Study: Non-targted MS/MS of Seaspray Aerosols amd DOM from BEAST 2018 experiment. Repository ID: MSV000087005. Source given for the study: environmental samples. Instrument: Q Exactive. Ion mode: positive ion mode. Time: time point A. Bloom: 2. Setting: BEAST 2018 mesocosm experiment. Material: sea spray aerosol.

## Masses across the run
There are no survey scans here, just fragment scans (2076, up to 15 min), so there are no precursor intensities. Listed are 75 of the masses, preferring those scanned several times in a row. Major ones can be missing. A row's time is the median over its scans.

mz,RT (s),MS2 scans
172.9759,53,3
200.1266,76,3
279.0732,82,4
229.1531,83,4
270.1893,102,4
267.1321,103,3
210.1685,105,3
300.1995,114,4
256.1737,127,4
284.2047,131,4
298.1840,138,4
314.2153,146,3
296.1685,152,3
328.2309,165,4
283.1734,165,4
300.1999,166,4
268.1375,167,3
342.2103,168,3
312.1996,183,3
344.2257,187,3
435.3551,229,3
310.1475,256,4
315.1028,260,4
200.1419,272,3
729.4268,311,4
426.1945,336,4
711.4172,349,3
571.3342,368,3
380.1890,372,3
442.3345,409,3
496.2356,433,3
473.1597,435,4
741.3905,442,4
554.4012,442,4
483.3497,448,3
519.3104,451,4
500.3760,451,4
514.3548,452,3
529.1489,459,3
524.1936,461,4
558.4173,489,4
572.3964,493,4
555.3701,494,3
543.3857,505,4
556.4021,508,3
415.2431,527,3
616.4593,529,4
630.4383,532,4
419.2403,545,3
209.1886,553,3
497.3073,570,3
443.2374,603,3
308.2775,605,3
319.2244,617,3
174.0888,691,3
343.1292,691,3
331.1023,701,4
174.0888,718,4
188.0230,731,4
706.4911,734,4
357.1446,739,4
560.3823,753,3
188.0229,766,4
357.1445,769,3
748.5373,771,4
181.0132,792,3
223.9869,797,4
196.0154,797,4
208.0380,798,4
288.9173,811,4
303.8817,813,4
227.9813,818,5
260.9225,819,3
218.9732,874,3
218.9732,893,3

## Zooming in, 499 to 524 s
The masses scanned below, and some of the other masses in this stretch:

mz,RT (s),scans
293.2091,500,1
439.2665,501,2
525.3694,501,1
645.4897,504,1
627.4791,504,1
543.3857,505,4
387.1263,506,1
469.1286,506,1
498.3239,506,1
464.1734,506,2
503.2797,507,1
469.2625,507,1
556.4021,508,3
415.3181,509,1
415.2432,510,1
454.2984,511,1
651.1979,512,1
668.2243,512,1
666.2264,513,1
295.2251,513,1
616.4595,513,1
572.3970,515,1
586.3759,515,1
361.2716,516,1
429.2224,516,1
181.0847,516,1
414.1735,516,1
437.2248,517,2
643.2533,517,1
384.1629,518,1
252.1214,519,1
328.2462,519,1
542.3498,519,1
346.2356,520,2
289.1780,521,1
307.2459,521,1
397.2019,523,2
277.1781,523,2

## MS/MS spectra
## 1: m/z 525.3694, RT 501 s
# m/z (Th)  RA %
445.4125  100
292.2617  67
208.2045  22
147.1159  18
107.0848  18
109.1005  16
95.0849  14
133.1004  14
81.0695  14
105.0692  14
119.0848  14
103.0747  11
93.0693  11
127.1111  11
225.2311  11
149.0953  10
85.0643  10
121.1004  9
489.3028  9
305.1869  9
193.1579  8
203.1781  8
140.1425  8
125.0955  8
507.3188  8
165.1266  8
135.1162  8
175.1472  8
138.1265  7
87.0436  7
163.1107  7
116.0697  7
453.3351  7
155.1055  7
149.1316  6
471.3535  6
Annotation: Tentative composition C29H53N2O4S+.
Annotated peaks:
- 81.0695: C6H9+
- 85.0643: C5H9O+
- 87.0436: C4H7O2+
- 93.0693: C7H9+
- 95.0849: C7H11+
- 103.0747: C5H11O2+
- 105.0692: C8H9+
- 107.0848: C8H11+
- 109.1005: C8H13+
- 116.0697: C5H10NO2+
- 119.0848: C9H11+
- 121.1004: C9H13+
- 125.0955: C8H13O+
- 127.1111: C8H15O+
- 133.1004: C10H13+
- 135.1162: C10H15+
- 138.1265: C9H16N+
- 140.1425: C9H18N+
- 147.1159: C11H15+
- 149.0953: C10H13O+
- 149.1316: C11H17+
- 155.1055: C9H15O2+
- 163.1107: C11H15O+
- 165.1266: C11H17O+
- 175.1472: C13H19+
- 193.1579: C13H21O+
- 203.1781: C15H23+
- 208.2045: C14H26N+
- 225.2311: C14H29N2+
- 292.2617: C19H34NO+
- 305.1869: C14H29N2O3S+
- 445.4125: C29H53N2O+ loss of SO3

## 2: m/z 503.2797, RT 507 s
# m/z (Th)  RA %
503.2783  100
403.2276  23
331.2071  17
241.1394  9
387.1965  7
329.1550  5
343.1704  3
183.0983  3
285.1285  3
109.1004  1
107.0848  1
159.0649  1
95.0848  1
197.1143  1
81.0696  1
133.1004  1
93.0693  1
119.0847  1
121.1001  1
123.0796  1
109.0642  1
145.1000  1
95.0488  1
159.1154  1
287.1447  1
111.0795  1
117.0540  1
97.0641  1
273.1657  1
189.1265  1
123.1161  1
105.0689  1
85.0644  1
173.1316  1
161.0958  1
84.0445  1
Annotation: Likely formula C23H44O10 ([M+Na]+, ion C23H44NaO10+). This ion alone may not settle the call.
Annotated peaks:
- 81.0696: C6H9+
- 93.0693: C7H9+
- 95.0848: C7H11+
- 107.0848: C8H11+
- 109.1004: C8H13+
- 133.1004: C10H13+
- 159.0649: C7H11O4+
- 183.0983: C8H16NaO3+
- 197.1143: C9H18NaO3+
- 241.1394: C11H22NaO4+
- 285.1285: C12H22NaO6+
- 329.1550: C14H26NaO7+
- 331.2071: C15H32NaO6+
- 343.1704: C15H28NaO7+
- 387.1965: C17H32NaO8+
- 403.2276: C18H36NaO8+
- 503.2783: precursor

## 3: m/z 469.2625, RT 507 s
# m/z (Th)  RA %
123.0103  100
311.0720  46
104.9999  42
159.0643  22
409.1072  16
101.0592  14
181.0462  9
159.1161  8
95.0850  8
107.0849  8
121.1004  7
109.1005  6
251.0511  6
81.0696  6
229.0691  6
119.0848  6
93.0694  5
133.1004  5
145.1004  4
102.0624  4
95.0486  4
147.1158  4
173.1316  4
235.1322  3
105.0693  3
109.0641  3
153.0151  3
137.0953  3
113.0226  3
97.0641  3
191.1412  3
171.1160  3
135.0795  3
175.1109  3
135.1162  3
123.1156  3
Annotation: By mass alone: 159.1161 C12H15+, 159.0643 C7H11O4+, 121.1004 C9H13+, 119.0848 C9H11+, 109.1005 C8H13+, 107.0849 C8H11+, 101.0592 C5H9O2+, 95.0850 C7H11+, 93.0694 C7H9+, 81.0696 C6H9+.

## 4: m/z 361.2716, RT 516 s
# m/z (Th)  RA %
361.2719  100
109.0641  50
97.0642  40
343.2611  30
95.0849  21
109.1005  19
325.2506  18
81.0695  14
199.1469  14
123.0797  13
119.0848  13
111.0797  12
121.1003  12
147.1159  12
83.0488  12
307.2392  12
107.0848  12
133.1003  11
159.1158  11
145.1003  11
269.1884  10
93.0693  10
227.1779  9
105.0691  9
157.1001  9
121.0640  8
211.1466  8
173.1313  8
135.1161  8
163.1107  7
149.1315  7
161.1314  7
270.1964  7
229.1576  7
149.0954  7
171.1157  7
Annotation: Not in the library, but it fragments like 4-pregnen-20alpha-ol-3-one (CC(O)C1CCC2C3CC=C4CC(=O)CCC4(C)C3CCC12C) offset by +44.0262 = +C2H4O. Ion C23H37O3+, neutral C23H36O3. The link is tentative.
Annotated peaks:
- 93.0693: C7H9+
- 95.0849: C7H11+
- 97.0642: C6H9O+
- 105.0691: C8H9+
- 107.0848: C8H11+
- 109.0641: C7H9O+
- 109.1005: C8H13+
- 119.0848: C9H11+
- 121.0640: C8H9O+
- 121.1003: C9H13+
- 123.0797: C8H11O+
- 133.1003: C10H13+
- 135.1161: C10H15+
- 145.1003: C11H13+
- 147.1159: C11H15+
- 149.0954: C10H13O+
- 149.1315: C11H17+
- 157.1001: C12H13+
- 159.1158: C12H15+
- 161.1314: C12H17+
- 163.1107: C11H15O+
- 171.1157: C13H15+
- 173.1313: C13H17+
- 199.1469: C15H19+
- 229.1576: C16H21O+
- 325.2506: C23H33O+ loss of 2 H2O
- 343.2611: C23H35O2+ loss of H2O
- 361.2719: precursor

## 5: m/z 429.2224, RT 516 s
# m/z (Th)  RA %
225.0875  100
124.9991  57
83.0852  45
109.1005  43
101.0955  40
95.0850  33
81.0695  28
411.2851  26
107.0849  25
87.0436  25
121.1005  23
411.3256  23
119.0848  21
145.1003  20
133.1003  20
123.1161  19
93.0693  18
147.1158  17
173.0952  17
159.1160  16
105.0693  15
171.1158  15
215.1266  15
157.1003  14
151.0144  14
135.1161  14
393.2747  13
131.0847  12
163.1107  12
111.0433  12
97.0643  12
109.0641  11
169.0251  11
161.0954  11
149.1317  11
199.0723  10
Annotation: Tentatively 4-[2-[bis(2-butoxyethoxy)phosphoryloxy]ethoxy]butanoic acid, CCCCOCCOP(=O)(OCCOCCCC)OCCOCCCC(=O)O or a related isomer (C18H37O9P, [M+H]+).
Candidates for C18H37O9P [M+H]+, with the chance of each:
- 4-[2-[bis(2-butoxyethoxy)phosphoryloxy]ethoxy]butanoic acid, CCCCOCCOP(=O)(OCCOCCCC)OCCOCCCC(=O)O (0.32)
- something else (0.68)
Annotated peaks:
- 81.0695: C6H9+
- 83.0852: C6H11+
- 87.0436: C4H7O2+
- 93.0693: C7H9+
- 95.0850: C7H11+
- 97.0643: C6H9O+
- 101.0955: C6H13O+
- 105.0693: C8H9+
- 107.0849: C8H11+
- 109.0641: C7H9O+
- 109.1005: C8H13+
- 111.0433: C6H7O2+
- 119.0848: C9H11+
- 121.1005: C9H13+
- 123.1161: C9H15+
- 124.9991: C2H6O4P+
- 131.0847: C10H11+
- 133.1003: C10H13+
- 135.1161: C10H15+
- 145.1003: C11H13+
- 147.1158: C11H15+
- 149.1317: C11H17+
- 151.0144: C4H8O4P+
- 157.1003: C12H13+
- 159.1160: C12H15+
- 161.0954: C11H13O+
- 163.1107: C11H15O+
- 169.0251: C4H10O5P+
- 171.1158: C13H15+
- 173.0952: C12H13O+
- 199.0723: C6H16O5P+
- 215.1266: C11H19O4+
- 225.0875: C8H18O5P+

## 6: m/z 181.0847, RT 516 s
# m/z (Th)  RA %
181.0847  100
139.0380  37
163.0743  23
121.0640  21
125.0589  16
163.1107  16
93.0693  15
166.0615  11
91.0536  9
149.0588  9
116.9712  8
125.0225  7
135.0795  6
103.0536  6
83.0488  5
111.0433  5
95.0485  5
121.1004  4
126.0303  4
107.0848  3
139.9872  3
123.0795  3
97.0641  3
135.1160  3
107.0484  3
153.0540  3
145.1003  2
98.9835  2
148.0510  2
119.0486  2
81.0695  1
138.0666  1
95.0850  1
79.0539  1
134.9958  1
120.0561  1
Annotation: Likely formula C10H12O3 ([M+H]+, ion C10H13O3+).
Annotated peaks:
- 83.0488: C5H7O+ loss of C5H6O2
- 91.0536: C7H7+ loss of C3H6O3
- 93.0693: C7H9+ loss of C3H4O3
- 95.0485: C6H7O+ loss of C4H6O2
- 97.0641: C6H9O+ loss of C4H4O2
- 103.0536: C8H7+ loss of C2H6O3
- 107.0484: C7H7O+ loss of C3H6O2
- 107.0848: C8H11+ loss of C2H2O3
- 111.0433: C6H7O2+ loss of C4H6O
- 119.0486: C8H7O+ loss of C2H6O2
- 121.0640: C8H9O+ loss of C2H4O2
- 123.0795: C8H11O+ loss of C2H2O2
- 125.0225: C6H5O3+ loss of C4H8
- 125.0589: C7H9O2+ loss of C3H4O
- 126.0303: C6H6O3+•
- 135.0795: C9H11O+ loss of CH2O2
- 139.0380: C7H7O3+ loss of C3H6
- 149.0588: C9H9O2+ loss of CH4O
- 153.0540: C8H9O3+ loss of C2H4
- 163.0743: C10H11O2+ loss of H2O
- 166.0615: C9H10O3+•
- 181.0847: precursor

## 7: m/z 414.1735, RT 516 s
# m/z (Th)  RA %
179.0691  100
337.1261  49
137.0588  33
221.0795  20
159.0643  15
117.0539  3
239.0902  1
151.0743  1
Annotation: Likely formula C19H24O9 ([M+NH4]+, ion C19H28NO9+). Class: Glycerolipids.
Annotated peaks:
- 137.0588: C8H9O2+
- 159.0643: C7H11O4+
- 179.0691: C10H11O3+
- 221.0795: C12H13O4+
- 337.1261: C17H21O7+ loss of C2H7NO2

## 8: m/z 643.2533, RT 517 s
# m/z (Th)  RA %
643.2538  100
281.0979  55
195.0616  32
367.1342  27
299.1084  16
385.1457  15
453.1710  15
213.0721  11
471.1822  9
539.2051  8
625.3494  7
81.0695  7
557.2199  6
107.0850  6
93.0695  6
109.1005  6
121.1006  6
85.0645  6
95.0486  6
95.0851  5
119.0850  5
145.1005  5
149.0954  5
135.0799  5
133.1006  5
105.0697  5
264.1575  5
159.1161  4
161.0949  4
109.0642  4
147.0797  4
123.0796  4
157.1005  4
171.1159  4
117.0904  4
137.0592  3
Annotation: [M+Na]+ of C28H44O15, probably CC(O)CC(=O)OC(C)CC(=O)OC(C)CC(=O)OC(C)CC(=O)OC(C)CC(=O)OC(C)CC(=O)OC(C)CC(=O)O. Class: Carboxylic acids and derivatives.
Candidates for C28H44O15 [M+Na]+, with the chance of each:
- CC(O)CC(=O)OC(C)CC(=O)OC(C)CC(=O)OC(C)CC(=O)OC(C)CC(=O)OC(C)CC(=O)OC(C)CC(=O)O (0.74)
- something else (0.26)
Annotated peaks:
- 81.0695: C6H9+
- 85.0645: C5H9O+
- 93.0695: C7H9+
- 95.0486: C6H7O+
- 95.0851: C7H11+
- 105.0697: C8H9+
- 107.0850: C8H11+
- 109.0642: C7H9O+
- 109.1005: C8H13+
- 117.0904: C6H13O2+
- 119.0850: C9H11+
- 121.1006: C9H13+
- 123.0796: C8H11O+
- 133.1006: C10H13+
- 135.0799: C9H11O+
- 137.0592: C8H9O2+
- 145.1005: C11H13+
- 147.0797: C10H11O+
- 149.0954: C10H13O+
- 157.1005: C12H13+
- 159.1161: C12H15+
- 161.0949: C11H13O+
- 171.1159: C13H15+
- 195.0616: C8H12NaO4+
- 213.0721: C8H14NaO5+
- 281.0979: C12H18NaO6+
- 299.1084: C12H20NaO7+
- 367.1342: C16H24NaO8+
- 385.1457: C18H25O9+
- 453.1710: C20H30NaO10+
- 471.1822: C22H31O11+
- 539.2051: C24H36NaO12+
- 557.2199: C26H37O13+
- 643.2538: precursor

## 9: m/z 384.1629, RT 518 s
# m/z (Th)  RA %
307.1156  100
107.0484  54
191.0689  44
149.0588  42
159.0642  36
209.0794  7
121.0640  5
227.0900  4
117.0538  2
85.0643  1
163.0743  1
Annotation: Likely formula C18H22O8 ([M+NH4]+, ion C18H26NO8+).
Annotated peaks:
- 107.0484: C7H7O+
- 121.0640: C8H9O+
- 149.0588: C9H9O2+
- 159.0642: C7H11O4+
- 191.0689: C11H11O3+
- 209.0794: C11H13O4+
- 227.0900: C11H15O5+
- 307.1156: C16H19O6+ loss of C2H7NO2

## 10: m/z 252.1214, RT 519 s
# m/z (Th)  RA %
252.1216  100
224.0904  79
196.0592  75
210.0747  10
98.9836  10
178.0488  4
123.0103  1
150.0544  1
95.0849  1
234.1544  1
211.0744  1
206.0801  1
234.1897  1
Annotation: [M+H]+ of C13H17NO4, probably CCOC(=O)c1cc(C(=O)OCC)c(C)nc1C. Class: Pyridines and derivatives.
Candidates for C13H17NO4 [M+H]+, with the chance of each:
- CCOC(=O)c1cc(C(=O)OCC)c(C)nc1C (0.73)
- diethyl 2-ethylpyridine-3,5-dicarboxylate, CCOC(=O)c1cnc(CC)c(C(=O)OCC)c1 (0.08)
- something else (0.19)
Annotated peaks:
- 178.0488: C9H8NO3+ loss of C4H10O
- 196.0592: C9H10NO4+ loss of C4H8
- 210.0747: C10H12NO4+ loss of C3H6
- 224.0904: C11H14NO4+ loss of C2H4
- 252.1216: precursor

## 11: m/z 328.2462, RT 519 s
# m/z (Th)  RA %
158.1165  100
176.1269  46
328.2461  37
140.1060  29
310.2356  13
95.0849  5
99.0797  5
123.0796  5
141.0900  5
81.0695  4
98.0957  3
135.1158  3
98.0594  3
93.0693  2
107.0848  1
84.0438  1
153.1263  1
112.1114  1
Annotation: C18H33NO4, [M+H]+, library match (level 2). SMILES OC1CC(=O)OC(C)CCCCCCCC(=O)NC1CC(C)C Isomers are not excluded.
Annotated peaks:
- 107.0848: C8H11+
- 112.1114: C7H14N+
- 123.0796: C8H11O+
- 135.1158: C10H15+
- 140.1060: C8H14NO+
- 158.1165: C8H16NO2+
- 176.1269: C8H18NO3+
- 310.2356: C18H32NO3+ loss of H2O
- 328.2461: precursor

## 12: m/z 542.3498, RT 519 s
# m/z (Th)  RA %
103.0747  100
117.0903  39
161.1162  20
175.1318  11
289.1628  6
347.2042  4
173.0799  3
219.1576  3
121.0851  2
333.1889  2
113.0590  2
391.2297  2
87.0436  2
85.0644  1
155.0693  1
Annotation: Likely formula C25H48O11 ([M+NH4]+, ion C25H52NO11+).
Annotated peaks:
- 103.0747: C5H11O2+
- 117.0903: C6H13O2+
- 161.1162: C8H17O3+
- 175.1318: C9H19O3+
- 289.1628: C14H25O6+

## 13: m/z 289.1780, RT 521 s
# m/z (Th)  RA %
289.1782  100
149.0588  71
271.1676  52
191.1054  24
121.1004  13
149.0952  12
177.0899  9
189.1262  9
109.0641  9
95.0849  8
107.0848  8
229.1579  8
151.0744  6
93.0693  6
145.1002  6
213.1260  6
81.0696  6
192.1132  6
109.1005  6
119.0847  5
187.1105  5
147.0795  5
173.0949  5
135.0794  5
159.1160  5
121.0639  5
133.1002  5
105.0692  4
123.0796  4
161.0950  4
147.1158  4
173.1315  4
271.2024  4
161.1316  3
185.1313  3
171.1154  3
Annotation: Likely formula C18H24O3 ([M+H]+, ion C18H25O3+).
Annotated peaks:
- 81.0696: C6H9+
- 93.0693: C7H9+
- 95.0849: C7H11+
- 105.0692: C8H9+
- 107.0848: C8H11+
- 109.0641: C7H9O+
- 109.1005: C8H13+
- 119.0847: C9H11+
- 121.0639: C8H9O+
- 121.1004: C9H13+
- 123.0796: C8H11O+
- 133.1002: C10H13+
- 135.0794: C9H11O+
- 145.1002: C11H13+
- 147.0795: C10H11O+
- 147.1158: C11H15+
- 149.0588: C9H9O2+
- 149.0952: C10H13O+
- 151.0744: C9H11O2+
- 159.1160: C12H15+
- 161.0950: C11H13O+
- 161.1316: C12H17+
- 171.1154: C13H15+
- 173.0949: C12H13O+
- 173.1315: C13H17+
- 177.0899: C11H13O2+
- 185.1313: C14H17+
- 187.1105: C13H15O+
- 189.1262: C13H17O+
- 191.1054: C12H15O2+ loss of C6H10O
- 213.1260: C15H17O+ loss of C3H8O2
- 229.1579: C16H21O+ loss of C2H4O2
- 271.1676: C18H23O2+ loss of H2O
- 289.1782: precursor

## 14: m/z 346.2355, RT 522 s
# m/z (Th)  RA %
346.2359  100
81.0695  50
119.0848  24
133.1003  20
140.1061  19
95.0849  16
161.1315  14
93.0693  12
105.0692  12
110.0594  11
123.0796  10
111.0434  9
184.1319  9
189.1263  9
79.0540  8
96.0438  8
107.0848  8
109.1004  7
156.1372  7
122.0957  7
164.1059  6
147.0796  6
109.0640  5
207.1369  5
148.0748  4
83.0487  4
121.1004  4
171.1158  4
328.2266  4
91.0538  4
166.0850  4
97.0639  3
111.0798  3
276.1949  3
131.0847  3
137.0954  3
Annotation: Composition C21H32NO3+; not identified further.
Annotated peaks:
- 79.0540: C6H7+
- 81.0695: C6H9+
- 83.0487: C5H7O+
- 91.0538: C7H7+
- 93.0693: C7H9+
- 95.0849: C7H11+
- 96.0438: C5H6NO+
- 97.0639: C6H9O+
- 105.0692: C8H9+
- 107.0848: C8H11+
- 109.0640: C7H9O+
- 109.1004: C8H13+
- 110.0594: C6H8NO+
- 111.0434: C6H7O2+
- 111.0798: C7H11O+
- 119.0848: C9H11+
- 121.1004: C9H13+
- 122.0957: C8H12N+
- 123.0796: C8H11O+
- 131.0847: C10H11+
- 133.1003: C10H13+
- 137.0954: C9H13O+
- 140.1061: C8H14NO+
- 147.0796: C10H11O+
- 148.0748: C9H10NO+
- 156.1372: C9H18NO+
- 161.1315: C12H17+
- 164.1059: C10H14NO+
- 166.0850: C9H12NO2+
- 171.1158: C13H15+
- 184.1319: C10H18NO2+
- 189.1263: C13H17O+
- 207.1369: C13H19O2+
- 346.2359: precursor

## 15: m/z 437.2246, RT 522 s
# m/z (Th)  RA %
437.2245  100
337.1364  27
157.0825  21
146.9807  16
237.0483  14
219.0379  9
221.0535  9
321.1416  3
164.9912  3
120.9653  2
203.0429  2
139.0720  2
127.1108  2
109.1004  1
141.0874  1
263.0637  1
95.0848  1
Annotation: Likely formula C18H39O8P ([M+Na]+, ion C18H39NaO8P+). Class: Organic phosphoric acids and derivatives.
Candidates for C18H39O8P [M+Na]+, with the chance of each:
- bis(2-butoxyethyl) 2-(4-hydroxybutoxy)ethyl phosphate, CCCCOCCOP(=O)(OCCOCCCC)OCCOCCCCO (0.35)
- bis(2-butoxyethyl) 2-(3-hydroxybutoxy)ethyl phosphate, CCCCOCCOP(=O)(OCCOCCCC)OCCOCCC(C)O (0.25)
- bis(2-butoxyethyl) 2-(2-hydroxybutoxy)ethyl phosphate, CCCCOCCOP(=O)(OCCOCCCC)OCCOCC(O)CC (in silico) (0.04)
- something else (0.36)
Annotated peaks:
- 109.1004: C8H13+
- 127.1108: C8H15O+
- 139.0720: C6H12NaO2+
- 146.9807: C2H5NaO4P+
- 157.0825: C6H14NaO3+
- 164.9912: C2H7NaO5P+
- 203.0429: C6H13NaO4P+
- 219.0379: C6H13NaO5P+
- 221.0535: C6H15NaO5P+
- 237.0483: C6H15NaO6P+
- 321.1416: C12H27NaO6P+
- 337.1364: C12H27NaO7P+
- 437.2245: precursor

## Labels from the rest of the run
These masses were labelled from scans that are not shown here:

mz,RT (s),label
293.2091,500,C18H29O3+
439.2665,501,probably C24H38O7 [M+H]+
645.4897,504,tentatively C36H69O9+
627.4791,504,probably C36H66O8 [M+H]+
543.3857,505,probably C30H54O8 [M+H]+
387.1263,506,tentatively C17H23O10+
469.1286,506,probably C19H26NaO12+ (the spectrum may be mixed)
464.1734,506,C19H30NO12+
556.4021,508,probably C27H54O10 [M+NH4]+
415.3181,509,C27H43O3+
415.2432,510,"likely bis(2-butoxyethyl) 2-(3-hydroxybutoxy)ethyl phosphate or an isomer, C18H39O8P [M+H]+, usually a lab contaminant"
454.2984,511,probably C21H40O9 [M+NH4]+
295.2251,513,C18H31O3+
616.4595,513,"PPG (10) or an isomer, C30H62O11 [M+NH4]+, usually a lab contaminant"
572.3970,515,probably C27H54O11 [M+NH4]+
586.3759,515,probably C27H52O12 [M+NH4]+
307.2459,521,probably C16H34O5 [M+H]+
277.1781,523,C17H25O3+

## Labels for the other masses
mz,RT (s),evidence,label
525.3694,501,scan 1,tentatively C29H53N2O4S+
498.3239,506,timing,probably [M+NH4]+ of the molecule that gives 503.2797 (C23H44O10)
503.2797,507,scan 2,probably C23H44O10 [M+Na]+
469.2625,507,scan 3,no label
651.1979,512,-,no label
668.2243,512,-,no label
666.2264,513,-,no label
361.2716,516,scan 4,C23H37O3+
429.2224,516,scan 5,"tentatively 4-[2-[bis(2-butoxyethoxy)phosphoryloxy]ethoxy]butanoic acid or an isomer, C18H37O9P [M+H]+, usually a lab contaminant"
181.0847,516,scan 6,probably C10H12O3 [M+H]+
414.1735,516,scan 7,probably C19H24O9 [M+NH4]+
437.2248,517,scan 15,probably C18H39O8P [M+Na]+
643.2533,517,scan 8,"likely CC(O)CC(=O)OC(C)CC(=O)OC(C)CC(=O)OC(C)CC(=O)OC(C)CC(=O)OC(C)CC(=O)OC(C)CC(=O)O, C28H44O15 [M+Na]+, usually a lab contaminant"
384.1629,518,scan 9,probably C18H22O8 [M+NH4]+
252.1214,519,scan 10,"likely CCOC(=O)c1cc(C(=O)OCC)c(C)nc1C, C13H17NO4 [M+H]+"
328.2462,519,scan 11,"putatively CC(C)CC1NC(=O)CCCCCCCC(C)OC(=O)CC1O, C18H33NO4 [M+H]+"
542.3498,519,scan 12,probably C25H48O11 [M+NH4]+
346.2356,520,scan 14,C21H32NO3+
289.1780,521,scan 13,probably C18H24O3 [M+H]+
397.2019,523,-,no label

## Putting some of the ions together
- At 507 s, 2 masses probably come from one molecule, C23H44O10: 503.2797 [M+Na]+ and 498.3239 [M+NH4]+.